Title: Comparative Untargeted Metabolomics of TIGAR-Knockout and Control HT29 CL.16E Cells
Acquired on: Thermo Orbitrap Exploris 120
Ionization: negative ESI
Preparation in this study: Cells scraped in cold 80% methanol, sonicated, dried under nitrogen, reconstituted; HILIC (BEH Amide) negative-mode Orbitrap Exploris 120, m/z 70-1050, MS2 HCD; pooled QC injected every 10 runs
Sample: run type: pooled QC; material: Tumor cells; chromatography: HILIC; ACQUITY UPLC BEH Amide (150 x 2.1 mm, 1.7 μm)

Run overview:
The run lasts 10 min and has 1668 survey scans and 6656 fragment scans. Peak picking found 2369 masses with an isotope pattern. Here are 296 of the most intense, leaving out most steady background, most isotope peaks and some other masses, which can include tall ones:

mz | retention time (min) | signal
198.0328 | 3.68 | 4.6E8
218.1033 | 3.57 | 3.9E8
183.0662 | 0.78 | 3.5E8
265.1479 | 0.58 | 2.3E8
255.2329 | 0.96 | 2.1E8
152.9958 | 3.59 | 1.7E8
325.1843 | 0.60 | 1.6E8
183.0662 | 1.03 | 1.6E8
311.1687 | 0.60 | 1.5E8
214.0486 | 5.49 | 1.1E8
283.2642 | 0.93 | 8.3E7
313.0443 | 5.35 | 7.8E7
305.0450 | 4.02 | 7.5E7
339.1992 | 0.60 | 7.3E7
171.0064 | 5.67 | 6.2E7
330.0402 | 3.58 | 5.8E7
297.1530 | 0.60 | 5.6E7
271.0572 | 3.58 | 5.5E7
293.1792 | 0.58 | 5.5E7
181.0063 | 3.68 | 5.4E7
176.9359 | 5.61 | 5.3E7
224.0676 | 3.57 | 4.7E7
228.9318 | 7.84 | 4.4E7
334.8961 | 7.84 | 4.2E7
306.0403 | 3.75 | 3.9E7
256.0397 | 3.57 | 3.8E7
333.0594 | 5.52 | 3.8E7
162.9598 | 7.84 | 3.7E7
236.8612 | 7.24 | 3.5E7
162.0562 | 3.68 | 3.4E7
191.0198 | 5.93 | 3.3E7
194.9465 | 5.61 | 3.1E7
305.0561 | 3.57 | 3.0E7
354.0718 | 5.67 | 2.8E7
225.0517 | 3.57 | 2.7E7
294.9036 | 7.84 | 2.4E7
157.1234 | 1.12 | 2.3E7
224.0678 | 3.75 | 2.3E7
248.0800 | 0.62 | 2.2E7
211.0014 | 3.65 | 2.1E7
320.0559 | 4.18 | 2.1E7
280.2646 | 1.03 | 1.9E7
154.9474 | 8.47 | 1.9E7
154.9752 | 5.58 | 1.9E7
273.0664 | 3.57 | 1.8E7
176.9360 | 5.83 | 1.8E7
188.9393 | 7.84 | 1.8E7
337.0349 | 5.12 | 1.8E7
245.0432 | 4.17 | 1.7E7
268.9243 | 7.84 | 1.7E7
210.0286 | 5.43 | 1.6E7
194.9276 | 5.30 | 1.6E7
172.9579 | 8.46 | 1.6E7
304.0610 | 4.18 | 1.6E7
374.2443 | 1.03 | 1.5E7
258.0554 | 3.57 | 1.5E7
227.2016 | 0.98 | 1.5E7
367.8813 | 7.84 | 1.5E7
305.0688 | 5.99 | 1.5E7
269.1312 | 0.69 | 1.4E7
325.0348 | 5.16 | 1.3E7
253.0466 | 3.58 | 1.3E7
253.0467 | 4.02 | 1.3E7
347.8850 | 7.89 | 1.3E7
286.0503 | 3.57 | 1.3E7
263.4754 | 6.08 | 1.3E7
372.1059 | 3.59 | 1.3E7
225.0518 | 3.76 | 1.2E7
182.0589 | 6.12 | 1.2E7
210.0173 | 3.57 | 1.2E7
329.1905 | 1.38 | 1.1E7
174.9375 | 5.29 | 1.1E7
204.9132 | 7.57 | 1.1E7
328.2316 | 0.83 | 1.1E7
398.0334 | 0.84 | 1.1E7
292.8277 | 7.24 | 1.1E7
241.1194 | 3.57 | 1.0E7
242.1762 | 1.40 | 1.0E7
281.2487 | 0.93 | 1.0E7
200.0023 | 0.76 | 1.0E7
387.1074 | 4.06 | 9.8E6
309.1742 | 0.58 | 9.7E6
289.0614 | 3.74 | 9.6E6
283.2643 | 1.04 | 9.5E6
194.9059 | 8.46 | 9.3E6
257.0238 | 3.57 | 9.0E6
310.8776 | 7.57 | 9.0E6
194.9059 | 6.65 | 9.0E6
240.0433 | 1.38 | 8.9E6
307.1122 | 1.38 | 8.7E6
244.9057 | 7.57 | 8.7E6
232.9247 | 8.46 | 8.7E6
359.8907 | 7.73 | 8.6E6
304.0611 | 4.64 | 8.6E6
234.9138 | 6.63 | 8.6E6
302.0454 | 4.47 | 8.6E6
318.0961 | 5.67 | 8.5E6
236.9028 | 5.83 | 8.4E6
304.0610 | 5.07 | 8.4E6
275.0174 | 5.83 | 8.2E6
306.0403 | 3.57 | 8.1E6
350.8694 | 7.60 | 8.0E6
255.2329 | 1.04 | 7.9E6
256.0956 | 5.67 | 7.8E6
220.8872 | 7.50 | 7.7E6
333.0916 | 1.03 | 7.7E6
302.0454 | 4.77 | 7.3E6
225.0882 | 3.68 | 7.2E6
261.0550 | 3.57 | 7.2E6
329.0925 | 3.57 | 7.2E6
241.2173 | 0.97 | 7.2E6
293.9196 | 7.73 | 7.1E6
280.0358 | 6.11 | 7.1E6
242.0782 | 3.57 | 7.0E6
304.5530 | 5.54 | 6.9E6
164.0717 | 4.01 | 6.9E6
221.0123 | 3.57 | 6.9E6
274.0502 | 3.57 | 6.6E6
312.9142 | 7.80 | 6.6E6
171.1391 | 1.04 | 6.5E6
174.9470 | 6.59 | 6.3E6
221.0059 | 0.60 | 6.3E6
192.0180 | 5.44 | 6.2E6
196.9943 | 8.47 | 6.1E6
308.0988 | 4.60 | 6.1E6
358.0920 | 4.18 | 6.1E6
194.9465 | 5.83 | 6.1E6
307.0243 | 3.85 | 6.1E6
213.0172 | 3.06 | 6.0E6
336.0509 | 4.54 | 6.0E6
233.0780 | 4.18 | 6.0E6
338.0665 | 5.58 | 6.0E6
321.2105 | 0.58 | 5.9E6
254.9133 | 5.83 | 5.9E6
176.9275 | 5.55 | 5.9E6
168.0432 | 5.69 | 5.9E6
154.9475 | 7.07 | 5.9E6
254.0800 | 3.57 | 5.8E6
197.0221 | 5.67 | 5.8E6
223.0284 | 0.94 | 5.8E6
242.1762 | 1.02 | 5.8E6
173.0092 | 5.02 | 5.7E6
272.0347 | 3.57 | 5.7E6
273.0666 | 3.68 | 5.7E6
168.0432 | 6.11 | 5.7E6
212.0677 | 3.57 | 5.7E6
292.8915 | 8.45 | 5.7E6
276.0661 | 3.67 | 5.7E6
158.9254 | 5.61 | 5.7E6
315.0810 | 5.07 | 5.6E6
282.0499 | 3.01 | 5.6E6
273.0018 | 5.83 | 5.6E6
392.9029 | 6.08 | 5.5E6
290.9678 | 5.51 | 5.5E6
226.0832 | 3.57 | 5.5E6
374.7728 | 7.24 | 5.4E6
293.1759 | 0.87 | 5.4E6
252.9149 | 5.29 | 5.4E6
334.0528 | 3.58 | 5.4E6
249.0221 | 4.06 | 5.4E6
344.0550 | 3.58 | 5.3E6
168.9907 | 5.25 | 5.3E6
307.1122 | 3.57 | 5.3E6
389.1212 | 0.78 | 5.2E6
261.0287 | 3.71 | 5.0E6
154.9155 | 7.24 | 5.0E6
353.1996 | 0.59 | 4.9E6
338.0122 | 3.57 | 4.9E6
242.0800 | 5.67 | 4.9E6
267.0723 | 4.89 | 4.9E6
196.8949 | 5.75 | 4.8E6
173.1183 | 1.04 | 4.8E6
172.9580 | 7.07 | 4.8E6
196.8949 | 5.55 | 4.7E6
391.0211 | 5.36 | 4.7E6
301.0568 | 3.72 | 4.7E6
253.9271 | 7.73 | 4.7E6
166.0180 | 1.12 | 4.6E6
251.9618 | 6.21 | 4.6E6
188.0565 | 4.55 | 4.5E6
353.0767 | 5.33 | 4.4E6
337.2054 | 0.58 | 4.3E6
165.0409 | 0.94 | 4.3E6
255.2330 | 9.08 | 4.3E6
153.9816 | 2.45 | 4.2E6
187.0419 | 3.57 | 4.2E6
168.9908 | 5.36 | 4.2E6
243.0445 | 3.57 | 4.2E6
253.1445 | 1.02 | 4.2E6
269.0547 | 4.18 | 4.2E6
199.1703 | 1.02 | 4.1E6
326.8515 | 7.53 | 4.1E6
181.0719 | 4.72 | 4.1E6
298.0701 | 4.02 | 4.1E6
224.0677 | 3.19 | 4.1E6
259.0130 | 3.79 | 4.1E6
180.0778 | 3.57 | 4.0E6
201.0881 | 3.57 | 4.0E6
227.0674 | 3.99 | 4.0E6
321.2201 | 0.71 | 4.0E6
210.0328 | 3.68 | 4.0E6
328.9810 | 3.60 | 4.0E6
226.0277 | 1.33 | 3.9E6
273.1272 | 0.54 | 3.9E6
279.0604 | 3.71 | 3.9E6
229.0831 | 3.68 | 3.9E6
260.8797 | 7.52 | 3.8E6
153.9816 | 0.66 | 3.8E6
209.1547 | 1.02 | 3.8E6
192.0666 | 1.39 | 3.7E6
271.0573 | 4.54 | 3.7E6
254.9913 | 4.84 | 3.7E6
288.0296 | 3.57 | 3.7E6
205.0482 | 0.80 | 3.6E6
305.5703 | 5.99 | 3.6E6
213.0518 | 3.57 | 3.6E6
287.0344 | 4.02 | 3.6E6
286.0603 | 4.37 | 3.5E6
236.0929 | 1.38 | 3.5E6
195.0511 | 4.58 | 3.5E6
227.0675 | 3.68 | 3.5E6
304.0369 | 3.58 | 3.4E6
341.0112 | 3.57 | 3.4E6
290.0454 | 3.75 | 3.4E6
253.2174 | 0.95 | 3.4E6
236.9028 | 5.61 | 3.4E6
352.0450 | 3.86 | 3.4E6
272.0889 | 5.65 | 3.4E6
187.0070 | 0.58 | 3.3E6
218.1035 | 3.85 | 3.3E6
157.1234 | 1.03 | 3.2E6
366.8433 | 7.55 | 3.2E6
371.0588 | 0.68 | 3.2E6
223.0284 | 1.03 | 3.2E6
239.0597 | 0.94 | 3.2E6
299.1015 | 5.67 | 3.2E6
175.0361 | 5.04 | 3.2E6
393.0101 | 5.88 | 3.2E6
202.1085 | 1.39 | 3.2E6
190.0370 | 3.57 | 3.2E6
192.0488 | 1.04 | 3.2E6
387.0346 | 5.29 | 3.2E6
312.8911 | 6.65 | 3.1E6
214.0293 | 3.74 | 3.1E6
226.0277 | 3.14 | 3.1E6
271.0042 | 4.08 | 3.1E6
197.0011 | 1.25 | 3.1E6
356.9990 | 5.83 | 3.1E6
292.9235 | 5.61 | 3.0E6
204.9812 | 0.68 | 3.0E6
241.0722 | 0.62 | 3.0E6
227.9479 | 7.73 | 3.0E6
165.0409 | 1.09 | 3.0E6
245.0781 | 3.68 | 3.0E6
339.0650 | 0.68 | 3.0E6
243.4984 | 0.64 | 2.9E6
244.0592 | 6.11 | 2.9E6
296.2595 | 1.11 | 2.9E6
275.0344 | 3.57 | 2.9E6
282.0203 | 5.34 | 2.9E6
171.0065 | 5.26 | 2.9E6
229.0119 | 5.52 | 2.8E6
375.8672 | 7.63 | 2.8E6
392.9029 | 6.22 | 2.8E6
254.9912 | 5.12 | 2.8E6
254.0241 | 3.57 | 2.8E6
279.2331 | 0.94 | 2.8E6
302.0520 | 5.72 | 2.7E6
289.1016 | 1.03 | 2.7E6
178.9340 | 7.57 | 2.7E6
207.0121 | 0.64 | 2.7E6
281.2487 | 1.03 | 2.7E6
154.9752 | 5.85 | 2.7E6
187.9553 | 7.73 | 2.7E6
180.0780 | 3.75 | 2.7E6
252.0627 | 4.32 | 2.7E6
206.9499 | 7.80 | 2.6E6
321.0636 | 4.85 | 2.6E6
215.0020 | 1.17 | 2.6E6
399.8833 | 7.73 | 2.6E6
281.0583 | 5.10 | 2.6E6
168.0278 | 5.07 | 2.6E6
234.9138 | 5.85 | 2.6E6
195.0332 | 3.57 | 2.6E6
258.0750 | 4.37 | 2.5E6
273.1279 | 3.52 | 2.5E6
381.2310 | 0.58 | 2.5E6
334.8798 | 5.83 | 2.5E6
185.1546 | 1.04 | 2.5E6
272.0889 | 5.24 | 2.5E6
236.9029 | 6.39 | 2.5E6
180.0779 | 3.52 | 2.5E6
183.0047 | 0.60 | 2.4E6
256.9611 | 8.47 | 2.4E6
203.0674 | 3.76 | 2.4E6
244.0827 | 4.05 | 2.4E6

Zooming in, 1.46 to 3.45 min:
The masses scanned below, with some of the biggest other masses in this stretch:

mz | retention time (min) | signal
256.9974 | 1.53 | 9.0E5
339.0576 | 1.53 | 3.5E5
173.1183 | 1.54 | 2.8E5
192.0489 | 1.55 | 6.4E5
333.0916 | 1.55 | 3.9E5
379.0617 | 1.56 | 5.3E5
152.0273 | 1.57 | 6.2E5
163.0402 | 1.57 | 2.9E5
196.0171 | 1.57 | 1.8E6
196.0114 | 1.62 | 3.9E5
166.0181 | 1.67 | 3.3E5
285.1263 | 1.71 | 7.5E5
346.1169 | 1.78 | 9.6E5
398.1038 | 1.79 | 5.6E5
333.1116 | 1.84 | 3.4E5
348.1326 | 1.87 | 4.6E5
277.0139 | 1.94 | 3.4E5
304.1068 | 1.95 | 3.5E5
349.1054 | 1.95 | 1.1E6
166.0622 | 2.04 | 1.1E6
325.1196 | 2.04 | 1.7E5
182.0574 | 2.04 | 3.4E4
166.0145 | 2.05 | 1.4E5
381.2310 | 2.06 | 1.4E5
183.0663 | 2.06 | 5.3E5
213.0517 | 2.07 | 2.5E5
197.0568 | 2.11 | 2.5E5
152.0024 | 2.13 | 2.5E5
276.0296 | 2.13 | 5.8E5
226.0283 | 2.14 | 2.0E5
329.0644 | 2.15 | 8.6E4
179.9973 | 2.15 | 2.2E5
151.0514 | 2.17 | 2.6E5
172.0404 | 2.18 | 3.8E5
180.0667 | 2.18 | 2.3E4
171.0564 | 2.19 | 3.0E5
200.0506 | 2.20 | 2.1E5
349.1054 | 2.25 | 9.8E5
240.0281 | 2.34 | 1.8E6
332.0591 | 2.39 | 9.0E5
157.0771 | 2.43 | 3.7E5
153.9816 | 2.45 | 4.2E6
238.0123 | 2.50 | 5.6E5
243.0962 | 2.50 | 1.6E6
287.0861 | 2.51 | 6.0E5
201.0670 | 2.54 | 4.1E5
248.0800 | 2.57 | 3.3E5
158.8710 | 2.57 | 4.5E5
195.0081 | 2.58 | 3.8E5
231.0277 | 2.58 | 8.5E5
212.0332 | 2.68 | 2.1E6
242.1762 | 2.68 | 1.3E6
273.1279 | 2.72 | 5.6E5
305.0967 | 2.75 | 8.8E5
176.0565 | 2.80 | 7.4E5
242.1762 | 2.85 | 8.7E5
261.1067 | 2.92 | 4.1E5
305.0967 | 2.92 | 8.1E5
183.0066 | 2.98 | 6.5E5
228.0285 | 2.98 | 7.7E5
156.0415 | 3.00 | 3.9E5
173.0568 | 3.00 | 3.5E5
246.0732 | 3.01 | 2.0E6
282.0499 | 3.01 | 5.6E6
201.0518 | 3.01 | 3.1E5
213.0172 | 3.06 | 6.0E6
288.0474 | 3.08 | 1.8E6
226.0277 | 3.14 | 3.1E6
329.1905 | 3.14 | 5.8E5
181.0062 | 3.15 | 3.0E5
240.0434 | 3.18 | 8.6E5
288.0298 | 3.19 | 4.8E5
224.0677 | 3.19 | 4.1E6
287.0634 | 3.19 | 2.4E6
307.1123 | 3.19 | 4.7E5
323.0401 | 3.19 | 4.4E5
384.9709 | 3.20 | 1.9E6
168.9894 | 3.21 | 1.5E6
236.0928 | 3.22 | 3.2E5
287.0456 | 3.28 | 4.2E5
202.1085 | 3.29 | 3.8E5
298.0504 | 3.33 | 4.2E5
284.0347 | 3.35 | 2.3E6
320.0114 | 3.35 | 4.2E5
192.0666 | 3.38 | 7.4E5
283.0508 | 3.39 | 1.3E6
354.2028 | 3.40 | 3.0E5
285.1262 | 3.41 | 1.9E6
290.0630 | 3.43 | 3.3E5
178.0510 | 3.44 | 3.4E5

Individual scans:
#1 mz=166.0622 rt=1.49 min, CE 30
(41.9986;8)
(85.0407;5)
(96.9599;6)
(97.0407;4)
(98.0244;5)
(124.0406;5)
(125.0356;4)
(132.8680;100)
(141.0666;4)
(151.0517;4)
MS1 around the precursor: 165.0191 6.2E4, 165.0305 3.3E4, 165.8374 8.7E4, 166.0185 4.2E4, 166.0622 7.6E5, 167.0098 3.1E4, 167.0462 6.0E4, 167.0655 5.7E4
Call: By mass alone: 124.0406 C6H6NO2-, 85.0407 C3H5N2O-.

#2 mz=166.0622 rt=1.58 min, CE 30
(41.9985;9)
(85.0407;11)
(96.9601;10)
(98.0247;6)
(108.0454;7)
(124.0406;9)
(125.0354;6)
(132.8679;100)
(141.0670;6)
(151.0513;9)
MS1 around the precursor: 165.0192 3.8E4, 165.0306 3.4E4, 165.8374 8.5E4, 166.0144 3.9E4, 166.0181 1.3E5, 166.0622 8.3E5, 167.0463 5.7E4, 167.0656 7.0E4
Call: Ion formula C7H8N3O2-; adduct and structure open. This scan alone may not settle the call. Much of the strong signal is not assigned to this ion.

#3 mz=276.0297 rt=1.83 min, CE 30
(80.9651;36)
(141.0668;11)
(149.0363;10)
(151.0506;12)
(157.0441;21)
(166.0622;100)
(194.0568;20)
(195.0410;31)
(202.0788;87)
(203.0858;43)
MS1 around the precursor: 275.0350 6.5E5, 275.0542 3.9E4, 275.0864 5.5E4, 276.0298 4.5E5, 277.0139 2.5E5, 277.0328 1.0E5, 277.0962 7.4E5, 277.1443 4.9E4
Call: Best ion formula, uncertain: C8H10N3O6S-. Confidence 0.75.
Peak assignments:
80.9651 HO3S-
141.0668 C6H9N2O2-
149.0363 C7H5N2O2-
151.0506 C7H7N2O2-
157.0441 C6H9N2OS-
166.0622 C7H8N3O2-
194.0568 C8H8N3O3- (loss of H2O3S)
195.0410 C8H7N2O4- (loss of H3NO2S)

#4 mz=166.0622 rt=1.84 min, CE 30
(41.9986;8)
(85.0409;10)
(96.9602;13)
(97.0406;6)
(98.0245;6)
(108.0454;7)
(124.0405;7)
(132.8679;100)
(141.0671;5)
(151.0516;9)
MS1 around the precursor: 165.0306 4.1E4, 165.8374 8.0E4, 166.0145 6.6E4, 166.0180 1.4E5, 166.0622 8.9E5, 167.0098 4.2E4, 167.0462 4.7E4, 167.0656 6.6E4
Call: Ion formula C7H8N3O2-; adduct and structure open. This scan alone may not settle the call. Much of the strong signal is not assigned to this ion.

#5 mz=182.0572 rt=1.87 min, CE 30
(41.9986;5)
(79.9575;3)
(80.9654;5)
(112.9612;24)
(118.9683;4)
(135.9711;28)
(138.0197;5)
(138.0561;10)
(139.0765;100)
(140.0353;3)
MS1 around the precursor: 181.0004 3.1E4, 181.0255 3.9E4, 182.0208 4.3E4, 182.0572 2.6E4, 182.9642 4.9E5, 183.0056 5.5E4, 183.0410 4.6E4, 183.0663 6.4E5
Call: Best ion formula, uncertain: C7H8N3O3-. This ion alone may not settle the call. Much of the strong signal is not assigned to this ion. The spectrum may be mixed.

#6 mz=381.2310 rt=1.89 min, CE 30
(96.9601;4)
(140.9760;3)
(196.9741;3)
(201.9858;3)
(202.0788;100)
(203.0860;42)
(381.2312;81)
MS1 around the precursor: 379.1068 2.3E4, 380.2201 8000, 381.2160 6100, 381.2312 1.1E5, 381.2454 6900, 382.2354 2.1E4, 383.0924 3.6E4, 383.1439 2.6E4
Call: Formula candidates: C20H34N2O3P-, score 0.15.

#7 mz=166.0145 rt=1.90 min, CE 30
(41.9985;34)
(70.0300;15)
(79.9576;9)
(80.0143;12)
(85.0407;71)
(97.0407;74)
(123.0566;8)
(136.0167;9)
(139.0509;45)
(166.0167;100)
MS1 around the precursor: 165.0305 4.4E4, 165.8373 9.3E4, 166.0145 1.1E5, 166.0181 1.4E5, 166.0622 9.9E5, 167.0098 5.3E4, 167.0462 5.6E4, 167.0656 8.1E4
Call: By mass alone: 80.0143 C4H2NO-. The spectrum may be mixed.

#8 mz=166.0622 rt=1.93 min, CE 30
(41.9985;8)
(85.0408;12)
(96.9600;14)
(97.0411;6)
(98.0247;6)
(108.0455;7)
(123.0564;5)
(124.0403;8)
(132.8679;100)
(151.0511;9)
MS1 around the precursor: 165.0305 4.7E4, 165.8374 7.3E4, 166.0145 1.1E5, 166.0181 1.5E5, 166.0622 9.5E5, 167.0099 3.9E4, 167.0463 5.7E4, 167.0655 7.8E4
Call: Ion formula C7H8N3O2-; adduct and structure open. This scan alone may not settle the call. Much of the strong signal is not assigned to this ion.

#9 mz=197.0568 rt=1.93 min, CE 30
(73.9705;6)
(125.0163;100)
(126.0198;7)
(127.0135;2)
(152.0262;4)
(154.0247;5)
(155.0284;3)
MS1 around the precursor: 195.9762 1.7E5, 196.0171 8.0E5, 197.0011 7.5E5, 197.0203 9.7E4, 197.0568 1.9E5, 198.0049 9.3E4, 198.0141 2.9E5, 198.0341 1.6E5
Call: Best ion formula, uncertain: C8H9N2O4-. This ion alone may not settle the call. Much of the strong signal is not assigned to this ion. The spectrum may be mixed.

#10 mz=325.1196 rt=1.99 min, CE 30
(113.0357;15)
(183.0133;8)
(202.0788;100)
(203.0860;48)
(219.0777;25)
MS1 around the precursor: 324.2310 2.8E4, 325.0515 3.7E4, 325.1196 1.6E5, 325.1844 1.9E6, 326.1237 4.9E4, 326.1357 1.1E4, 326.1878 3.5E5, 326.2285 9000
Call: Formula candidates: C18H17N2O4-, score 0.93. The first would be C18H18N2O4 as [M-H]-. Assuming C18H17N2O4-: peaks explained: 219.0777 C11H11N2O3-, 113.0357 C4H5N2O2-. The spectrum may be mixed.

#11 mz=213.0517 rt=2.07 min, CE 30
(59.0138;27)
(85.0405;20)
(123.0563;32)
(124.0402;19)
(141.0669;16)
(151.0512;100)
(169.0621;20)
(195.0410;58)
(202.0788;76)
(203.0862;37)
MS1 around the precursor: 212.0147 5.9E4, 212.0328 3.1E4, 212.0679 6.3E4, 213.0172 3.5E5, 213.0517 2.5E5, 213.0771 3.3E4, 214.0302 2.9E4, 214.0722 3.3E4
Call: Ion formula C8H9N2O5-; adduct and structure open. Confidence 0.94.
Peak assignments:
59.0138 C2H3O2-
85.0405 C3H5N2O-
123.0563 C6H7N2O- (loss of C2H2O4)
124.0402 C6H6NO2- (loss of C2H3NO3)
141.0669 C6H9N2O2- (loss of C2O3)
151.0512 C7H7N2O2- (loss of CH2O3)
169.0621 C7H9N2O3- (loss of CO2)
195.0410 C8H7N2O4- (loss of H2O)

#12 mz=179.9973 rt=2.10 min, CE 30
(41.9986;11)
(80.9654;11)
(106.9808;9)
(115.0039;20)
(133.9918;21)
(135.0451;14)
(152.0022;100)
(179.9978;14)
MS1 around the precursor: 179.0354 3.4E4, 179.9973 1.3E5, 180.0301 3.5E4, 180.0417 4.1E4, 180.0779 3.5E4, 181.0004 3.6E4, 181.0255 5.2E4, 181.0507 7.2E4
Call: Losses from the precursor: CO to 152.0022. By mass alone: 115.0039 C4H3O4-. The spectrum may be mixed.

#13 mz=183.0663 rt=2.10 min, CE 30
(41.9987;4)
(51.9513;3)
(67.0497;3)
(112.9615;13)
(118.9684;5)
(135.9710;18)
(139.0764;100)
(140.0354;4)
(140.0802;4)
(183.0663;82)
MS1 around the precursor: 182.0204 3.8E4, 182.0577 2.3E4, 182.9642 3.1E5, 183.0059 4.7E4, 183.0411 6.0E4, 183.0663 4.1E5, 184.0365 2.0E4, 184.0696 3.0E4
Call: C9H11O4-; most likely C9H12O4 as [M-H]-. No structure assigned. Confidence 0.98.
Peak assignments:
139.0764 C8H11O2- (loss of CO2)
183.0663 C9H11O4- precursor

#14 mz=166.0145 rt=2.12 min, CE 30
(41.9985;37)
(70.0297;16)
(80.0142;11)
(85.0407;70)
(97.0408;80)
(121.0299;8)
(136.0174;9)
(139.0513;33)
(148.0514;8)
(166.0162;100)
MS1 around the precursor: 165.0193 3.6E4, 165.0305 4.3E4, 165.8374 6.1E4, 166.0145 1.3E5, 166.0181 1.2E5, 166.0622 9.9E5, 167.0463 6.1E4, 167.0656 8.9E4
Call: By mass alone: 80.0142 C4H2NO-. The spectrum may be mixed.

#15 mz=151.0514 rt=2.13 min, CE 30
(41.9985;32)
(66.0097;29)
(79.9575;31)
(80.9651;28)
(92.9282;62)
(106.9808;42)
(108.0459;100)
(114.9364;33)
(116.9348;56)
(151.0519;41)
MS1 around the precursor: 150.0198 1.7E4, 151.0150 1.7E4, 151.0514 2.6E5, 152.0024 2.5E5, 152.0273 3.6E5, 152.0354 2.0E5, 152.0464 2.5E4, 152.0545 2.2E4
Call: C7H7N2O2-; most likely C7H8N2O2 as [M-H]-. No structure assigned. Much of the strong signal is not assigned to this ion.

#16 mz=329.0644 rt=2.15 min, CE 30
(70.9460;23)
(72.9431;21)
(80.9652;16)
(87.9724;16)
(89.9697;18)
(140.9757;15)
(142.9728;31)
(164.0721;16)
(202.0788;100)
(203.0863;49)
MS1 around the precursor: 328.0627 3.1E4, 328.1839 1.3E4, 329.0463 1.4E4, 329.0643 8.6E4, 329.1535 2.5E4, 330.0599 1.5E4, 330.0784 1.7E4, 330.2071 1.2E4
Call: Likely inorganic or metal-containing ion. Confidence 0.80.

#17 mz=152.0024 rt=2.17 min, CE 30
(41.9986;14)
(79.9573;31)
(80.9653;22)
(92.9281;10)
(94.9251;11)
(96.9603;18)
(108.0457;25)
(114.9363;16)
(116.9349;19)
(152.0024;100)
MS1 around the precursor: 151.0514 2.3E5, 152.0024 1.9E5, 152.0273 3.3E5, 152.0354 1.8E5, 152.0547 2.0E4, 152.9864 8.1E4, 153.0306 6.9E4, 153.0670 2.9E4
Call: C3H6NO4S-; most likely C3H7NO4S as [M-H]-. No structure assigned. The spectrum may be mixed.

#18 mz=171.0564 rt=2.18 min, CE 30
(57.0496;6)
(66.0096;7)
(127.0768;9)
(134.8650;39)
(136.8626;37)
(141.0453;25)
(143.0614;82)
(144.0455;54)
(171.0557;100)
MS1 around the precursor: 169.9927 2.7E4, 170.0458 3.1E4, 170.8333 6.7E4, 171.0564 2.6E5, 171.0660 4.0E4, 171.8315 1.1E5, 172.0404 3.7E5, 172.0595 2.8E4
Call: C10H7N2O-; most likely C10H8N2O as [M-H]-. No structure assigned. Confidence 0.79. The spectrum may be mixed.
Peak assignments:
141.0453 C9H5N2- (loss of CH2O)
143.0614 C9H7N2- (loss of CO)
144.0455 C9H6NO- (loss of HCN)
171.0557 C10H7N2O- precursor

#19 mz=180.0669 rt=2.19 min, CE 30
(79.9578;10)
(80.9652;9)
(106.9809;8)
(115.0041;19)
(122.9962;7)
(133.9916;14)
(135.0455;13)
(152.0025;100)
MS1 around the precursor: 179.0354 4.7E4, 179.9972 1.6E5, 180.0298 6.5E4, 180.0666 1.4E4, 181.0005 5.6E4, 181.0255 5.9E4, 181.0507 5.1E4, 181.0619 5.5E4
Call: Unassigned. The spectrum may be mixed.

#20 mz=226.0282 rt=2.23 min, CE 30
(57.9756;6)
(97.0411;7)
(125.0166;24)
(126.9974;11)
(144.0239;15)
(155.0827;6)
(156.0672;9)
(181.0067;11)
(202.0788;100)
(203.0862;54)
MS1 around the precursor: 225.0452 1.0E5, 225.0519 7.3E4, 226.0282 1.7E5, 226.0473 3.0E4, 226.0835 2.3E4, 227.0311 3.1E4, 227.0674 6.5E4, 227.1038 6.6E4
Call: C10H9ClNO3-; most likely C10H10ClNO3 as [M-H]-. No structure assigned. Much of the strong signal is not assigned to this ion.

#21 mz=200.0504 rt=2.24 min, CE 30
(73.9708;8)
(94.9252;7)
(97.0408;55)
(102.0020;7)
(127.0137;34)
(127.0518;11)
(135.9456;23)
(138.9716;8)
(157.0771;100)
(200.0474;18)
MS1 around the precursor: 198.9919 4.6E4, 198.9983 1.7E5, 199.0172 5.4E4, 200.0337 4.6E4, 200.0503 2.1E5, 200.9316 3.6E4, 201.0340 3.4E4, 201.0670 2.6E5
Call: Best ion formula, uncertain: C7H10N3O2S-. Much of the strong signal is not assigned to this ion.

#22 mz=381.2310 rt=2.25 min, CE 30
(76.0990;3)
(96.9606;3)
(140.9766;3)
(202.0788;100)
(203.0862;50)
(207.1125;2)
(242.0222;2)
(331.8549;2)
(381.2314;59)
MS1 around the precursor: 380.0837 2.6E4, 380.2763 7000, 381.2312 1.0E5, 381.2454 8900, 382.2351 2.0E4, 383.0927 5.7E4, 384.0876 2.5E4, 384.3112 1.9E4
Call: Formula candidates: C20H34N2O3P-, score 0.16.

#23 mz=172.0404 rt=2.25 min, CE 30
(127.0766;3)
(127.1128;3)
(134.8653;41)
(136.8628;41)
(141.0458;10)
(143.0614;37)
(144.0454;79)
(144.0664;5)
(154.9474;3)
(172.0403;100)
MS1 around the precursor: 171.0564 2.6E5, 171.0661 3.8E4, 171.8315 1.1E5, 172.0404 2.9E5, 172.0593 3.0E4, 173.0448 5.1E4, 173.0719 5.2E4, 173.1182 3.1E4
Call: C10H6NO2-; most likely C10H7NO2 as [M-H]-. No structure assigned.

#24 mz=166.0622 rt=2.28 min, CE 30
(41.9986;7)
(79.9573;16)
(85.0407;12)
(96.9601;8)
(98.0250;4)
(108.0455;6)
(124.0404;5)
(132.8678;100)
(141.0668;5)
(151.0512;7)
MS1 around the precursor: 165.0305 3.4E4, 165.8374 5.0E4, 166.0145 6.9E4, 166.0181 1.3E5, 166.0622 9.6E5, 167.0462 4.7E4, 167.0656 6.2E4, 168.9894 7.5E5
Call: Ion formula C7H8N3O2-; adduct and structure open. This scan alone may not settle the call. Much of the strong signal is not assigned to this ion.

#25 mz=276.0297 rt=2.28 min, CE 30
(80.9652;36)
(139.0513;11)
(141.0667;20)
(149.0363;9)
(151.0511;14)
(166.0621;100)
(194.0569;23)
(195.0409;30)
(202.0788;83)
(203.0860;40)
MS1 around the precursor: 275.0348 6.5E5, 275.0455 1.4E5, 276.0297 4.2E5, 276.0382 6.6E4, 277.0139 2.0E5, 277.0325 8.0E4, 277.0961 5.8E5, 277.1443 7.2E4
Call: Best ion formula, uncertain: C8H10N3O6S-. Confidence 0.75.
Peak assignments:
80.9652 HO3S-
139.0513 C6H7N2O2-
141.0667 C6H9N2O2-
149.0363 C7H5N2O2-
151.0511 C7H7N2O2-
166.0621 C7H8N3O2-
194.0569 C8H8N3O3- (loss of H2O3S)
195.0409 C8H7N2O4- (loss of H3NO2S)

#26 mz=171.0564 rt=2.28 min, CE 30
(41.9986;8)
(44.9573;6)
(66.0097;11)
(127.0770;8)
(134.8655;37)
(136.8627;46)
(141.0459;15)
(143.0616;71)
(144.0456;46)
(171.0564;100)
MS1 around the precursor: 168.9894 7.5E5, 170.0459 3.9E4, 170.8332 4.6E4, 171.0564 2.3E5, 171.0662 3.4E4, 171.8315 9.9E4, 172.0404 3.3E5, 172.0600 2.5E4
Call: C10H7N2O-; most likely C10H8N2O as [M-H]-. No structure assigned. Confidence 0.79. The spectrum may be mixed.
Peak assignments:
41.9986 CNO-
141.0459 C9H5N2- (loss of CH2O)
143.0616 C9H7N2- (loss of CO)
144.0456 C9H6NO- (loss of HCN)
171.0564 C10H7N2O- precursor

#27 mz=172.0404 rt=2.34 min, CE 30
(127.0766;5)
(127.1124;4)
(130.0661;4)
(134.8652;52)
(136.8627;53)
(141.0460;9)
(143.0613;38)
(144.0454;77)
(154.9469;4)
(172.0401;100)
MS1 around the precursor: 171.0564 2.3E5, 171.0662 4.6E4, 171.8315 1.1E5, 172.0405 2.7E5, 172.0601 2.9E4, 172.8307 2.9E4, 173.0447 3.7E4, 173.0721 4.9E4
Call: C10H6NO2-; most likely C10H7NO2 as [M-H]-. No structure assigned.

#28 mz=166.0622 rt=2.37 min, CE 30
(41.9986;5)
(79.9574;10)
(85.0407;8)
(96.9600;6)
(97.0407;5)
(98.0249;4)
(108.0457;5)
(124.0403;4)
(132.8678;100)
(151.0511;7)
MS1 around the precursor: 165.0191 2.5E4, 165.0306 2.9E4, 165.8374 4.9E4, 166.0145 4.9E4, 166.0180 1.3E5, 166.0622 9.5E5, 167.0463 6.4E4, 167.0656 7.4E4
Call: Ion formula C7H8N3O2-; adduct and structure open. This scan alone may not settle the call. Much of the strong signal is not assigned to this ion.

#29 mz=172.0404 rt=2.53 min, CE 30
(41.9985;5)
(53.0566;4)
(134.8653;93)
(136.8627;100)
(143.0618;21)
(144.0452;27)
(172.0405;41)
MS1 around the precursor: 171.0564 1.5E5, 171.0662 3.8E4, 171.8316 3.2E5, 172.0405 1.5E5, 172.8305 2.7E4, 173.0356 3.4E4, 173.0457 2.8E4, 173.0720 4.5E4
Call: C10H6NO2-; most likely C10H7NO2 as [M-H]-. No structure assigned. Much of the strong signal is not assigned to this ion. The spectrum may be mixed.

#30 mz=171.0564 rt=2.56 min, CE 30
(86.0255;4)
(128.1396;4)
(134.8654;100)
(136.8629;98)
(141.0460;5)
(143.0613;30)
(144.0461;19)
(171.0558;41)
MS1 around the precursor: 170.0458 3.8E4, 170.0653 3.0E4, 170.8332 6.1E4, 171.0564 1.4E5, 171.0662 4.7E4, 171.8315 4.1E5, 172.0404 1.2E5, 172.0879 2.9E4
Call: C10H7N2O-; most likely C10H8N2O as [M-H]-. No structure assigned. Much of the strong signal is not assigned to this ion. The spectrum may be mixed.

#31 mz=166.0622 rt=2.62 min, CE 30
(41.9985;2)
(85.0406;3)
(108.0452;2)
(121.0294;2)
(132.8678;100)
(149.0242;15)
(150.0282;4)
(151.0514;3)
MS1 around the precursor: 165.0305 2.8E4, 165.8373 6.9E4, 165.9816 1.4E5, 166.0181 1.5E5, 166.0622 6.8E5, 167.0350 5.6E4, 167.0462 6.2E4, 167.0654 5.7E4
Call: Ion formula C7H8N3O2-; adduct and structure open. This scan alone may not settle the call. Much of the strong signal is not assigned to this ion.

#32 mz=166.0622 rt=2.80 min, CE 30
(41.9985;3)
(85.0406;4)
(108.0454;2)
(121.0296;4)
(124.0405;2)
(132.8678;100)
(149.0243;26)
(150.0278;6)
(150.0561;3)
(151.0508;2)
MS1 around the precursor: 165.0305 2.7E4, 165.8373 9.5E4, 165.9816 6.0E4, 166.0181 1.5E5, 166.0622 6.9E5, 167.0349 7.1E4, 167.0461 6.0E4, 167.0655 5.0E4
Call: Ion formula C7H8N3O2-; adduct and structure open. This scan alone may not settle the call. Much of the strong signal is not assigned to this ion.

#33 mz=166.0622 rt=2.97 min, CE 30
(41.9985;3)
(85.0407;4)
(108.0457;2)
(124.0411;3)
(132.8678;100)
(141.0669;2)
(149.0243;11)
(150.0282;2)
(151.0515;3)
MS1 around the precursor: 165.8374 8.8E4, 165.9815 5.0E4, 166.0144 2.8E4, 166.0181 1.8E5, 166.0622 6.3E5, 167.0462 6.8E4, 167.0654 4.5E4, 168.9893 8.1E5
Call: Ion formula C7H8N3O2-; adduct and structure open. This scan alone may not settle the call. Much of the strong signal is not assigned to this ion.

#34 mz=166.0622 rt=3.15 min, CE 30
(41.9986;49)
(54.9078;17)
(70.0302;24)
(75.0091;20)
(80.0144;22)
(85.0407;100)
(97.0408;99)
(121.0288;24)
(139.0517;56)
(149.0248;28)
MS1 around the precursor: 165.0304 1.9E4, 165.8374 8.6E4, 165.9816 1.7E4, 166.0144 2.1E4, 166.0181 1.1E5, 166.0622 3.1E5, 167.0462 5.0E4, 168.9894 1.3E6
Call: C7H8N3O2-; most likely C7H9N3O2 as [M-H]-. No structure assigned. Confidence 0.89.
Peak assignments:
41.9986 CNO-
70.0302 C3H4NO- (loss of C4H4N2O)
80.0144 C4H2NO- (loss of C3H6N2O)
85.0407 C3H5N2O- (loss of C4H3NO)
97.0408 C4H5N2O- (loss of C3H3NO)
139.0517 C6H7N2O2- (loss of HCN)

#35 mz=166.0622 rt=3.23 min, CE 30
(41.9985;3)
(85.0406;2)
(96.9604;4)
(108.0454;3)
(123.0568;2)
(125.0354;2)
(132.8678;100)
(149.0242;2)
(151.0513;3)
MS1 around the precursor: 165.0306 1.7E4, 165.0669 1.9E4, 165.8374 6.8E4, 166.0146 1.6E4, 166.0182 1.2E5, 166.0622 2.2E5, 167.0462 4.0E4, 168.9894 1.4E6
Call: Best ion formula, uncertain: C7H8N3O2-. This scan alone may not settle the call. Much of the strong signal is not assigned to this ion. The spectrum may be mixed.

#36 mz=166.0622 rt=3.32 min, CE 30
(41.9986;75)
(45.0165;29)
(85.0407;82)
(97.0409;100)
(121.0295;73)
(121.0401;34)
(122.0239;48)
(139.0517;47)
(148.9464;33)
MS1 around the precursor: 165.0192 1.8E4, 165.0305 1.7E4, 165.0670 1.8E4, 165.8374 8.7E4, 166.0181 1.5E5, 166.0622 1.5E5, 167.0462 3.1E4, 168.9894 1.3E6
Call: Best ion formula, uncertain: C7H8N3O2-. Confidence 0.89. The spectrum may be mixed.
Peak assignments:
41.9986 CNO-
85.0407 C3H5N2O- (loss of C4H3NO)
97.0409 C4H5N2O- (loss of C3H3NO)
121.0401 C6H5N2O- (loss of CH3NO)
122.0239 C6H4NO2- (loss of CH4N2)
139.0517 C6H7N2O2- (loss of HCN)

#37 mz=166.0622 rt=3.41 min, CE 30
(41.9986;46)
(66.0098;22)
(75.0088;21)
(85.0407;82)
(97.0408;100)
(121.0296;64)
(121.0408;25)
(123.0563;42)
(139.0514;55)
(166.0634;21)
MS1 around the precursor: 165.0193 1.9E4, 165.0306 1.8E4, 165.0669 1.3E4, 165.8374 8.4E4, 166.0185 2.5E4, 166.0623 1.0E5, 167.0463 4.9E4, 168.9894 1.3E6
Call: C7H8N3O2-; most likely C7H9N3O2 as [M-H]-. No structure assigned. Confidence 0.88. The spectrum may be mixed.
Peak assignments:
41.9986 CNO-
85.0407 C3H5N2O- (loss of C4H3NO)
97.0408 C4H5N2O- (loss of C3H3NO)
121.0408 C6H5N2O- (loss of CH3NO)
123.0563 C6H7N2O- (loss of HNCO)
139.0514 C6H7N2O2- (loss of HCN)
166.0634 C7H8N3O2- precursor

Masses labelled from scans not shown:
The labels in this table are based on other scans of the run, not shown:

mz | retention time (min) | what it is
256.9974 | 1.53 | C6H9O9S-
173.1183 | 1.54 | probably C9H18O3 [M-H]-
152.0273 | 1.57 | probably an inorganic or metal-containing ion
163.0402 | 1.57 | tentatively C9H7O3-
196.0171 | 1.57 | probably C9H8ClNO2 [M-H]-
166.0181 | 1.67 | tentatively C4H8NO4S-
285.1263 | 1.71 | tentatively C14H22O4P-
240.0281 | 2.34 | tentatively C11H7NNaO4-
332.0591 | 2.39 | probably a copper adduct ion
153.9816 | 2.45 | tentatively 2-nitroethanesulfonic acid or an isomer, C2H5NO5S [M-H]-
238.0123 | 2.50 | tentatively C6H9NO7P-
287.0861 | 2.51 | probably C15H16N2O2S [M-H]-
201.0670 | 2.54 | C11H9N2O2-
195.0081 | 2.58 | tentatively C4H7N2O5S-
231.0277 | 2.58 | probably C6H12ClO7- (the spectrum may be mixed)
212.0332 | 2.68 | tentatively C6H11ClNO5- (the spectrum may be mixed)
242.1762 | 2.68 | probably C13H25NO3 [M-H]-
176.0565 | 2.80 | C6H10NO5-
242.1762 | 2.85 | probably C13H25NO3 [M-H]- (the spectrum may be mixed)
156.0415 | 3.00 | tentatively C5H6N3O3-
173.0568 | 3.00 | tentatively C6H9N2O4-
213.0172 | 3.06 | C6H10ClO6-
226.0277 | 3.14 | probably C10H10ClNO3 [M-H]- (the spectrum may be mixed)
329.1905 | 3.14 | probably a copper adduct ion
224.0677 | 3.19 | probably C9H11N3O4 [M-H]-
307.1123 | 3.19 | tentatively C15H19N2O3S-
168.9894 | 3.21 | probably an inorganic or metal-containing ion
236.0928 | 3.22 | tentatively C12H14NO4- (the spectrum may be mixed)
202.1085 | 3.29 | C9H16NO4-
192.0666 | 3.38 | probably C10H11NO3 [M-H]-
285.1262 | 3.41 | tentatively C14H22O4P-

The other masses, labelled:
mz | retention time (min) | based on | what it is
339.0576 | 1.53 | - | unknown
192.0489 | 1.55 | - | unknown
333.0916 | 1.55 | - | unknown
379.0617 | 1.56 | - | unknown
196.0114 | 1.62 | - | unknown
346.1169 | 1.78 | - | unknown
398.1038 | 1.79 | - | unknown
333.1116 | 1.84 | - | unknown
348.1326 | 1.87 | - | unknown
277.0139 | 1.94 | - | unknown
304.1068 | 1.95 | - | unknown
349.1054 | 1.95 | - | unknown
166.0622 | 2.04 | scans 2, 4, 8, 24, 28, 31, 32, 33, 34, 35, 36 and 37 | probably C7H9N3O2 [M-H]-
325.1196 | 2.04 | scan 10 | unknown
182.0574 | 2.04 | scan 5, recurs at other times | tentatively C7H8N3O3- (the spectrum may be mixed) (perhaps background, or a peak's tail)
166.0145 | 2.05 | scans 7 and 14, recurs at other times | unknown (perhaps background, or a peak's tail)
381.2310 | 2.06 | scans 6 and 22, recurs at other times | unknown (perhaps background, or a peak's tail)
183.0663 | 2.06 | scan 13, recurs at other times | probably C9H12O4 [M-H]- (perhaps background, or a peak's tail)
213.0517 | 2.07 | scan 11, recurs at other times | C8H9N2O5- (perhaps background, or a peak's tail)
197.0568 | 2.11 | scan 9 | tentatively C8H9N2O4- (the spectrum may be mixed)
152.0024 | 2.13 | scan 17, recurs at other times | probably C3H7NO4S [M-H]- (the spectrum may be mixed) (perhaps background, or a peak's tail)
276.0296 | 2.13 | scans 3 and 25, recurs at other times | tentatively C8H10N3O6S- (perhaps background, or a peak's tail)
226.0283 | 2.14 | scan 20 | probably C10H10ClNO3 [M-H]- (the spectrum may be mixed)
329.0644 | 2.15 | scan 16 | probably an inorganic or metal-containing ion
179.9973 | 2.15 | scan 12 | unknown
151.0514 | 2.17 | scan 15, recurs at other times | probably C7H8N2O2 [M-H]- (the spectrum may be mixed) (perhaps background, or a peak's tail)
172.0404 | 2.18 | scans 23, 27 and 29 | probably C10H7NO2 [M-H]-
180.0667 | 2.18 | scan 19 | unknown
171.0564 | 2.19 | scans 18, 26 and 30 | probably C10H8N2O [M-H]- (the spectrum may be mixed)
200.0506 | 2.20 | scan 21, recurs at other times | tentatively C7H10N3O2S- (the spectrum may be mixed) (perhaps background, or a peak's tail)
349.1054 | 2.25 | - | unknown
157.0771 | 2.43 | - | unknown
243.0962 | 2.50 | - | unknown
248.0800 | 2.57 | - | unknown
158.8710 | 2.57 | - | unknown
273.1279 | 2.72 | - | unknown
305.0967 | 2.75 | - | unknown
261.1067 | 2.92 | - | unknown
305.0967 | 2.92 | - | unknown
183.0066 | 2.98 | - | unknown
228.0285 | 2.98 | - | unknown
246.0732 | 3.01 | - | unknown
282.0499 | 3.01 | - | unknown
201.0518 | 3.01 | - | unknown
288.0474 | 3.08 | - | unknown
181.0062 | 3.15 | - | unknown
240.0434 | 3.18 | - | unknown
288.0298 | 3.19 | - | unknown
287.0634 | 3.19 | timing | probably [M+NO3]- of the molecule that gives 224.0677 (C9H11N3O4)
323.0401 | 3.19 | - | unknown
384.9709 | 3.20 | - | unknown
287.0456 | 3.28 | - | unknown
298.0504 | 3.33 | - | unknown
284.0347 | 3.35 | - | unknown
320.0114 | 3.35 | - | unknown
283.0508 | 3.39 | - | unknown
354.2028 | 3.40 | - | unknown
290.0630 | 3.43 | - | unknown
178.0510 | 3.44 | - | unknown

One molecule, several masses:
- At 3.19 min, 2 masses probably come from one molecule, C9H11N3O4: 224.0677 [M-H]- and 287.0634 [M+NO3]-.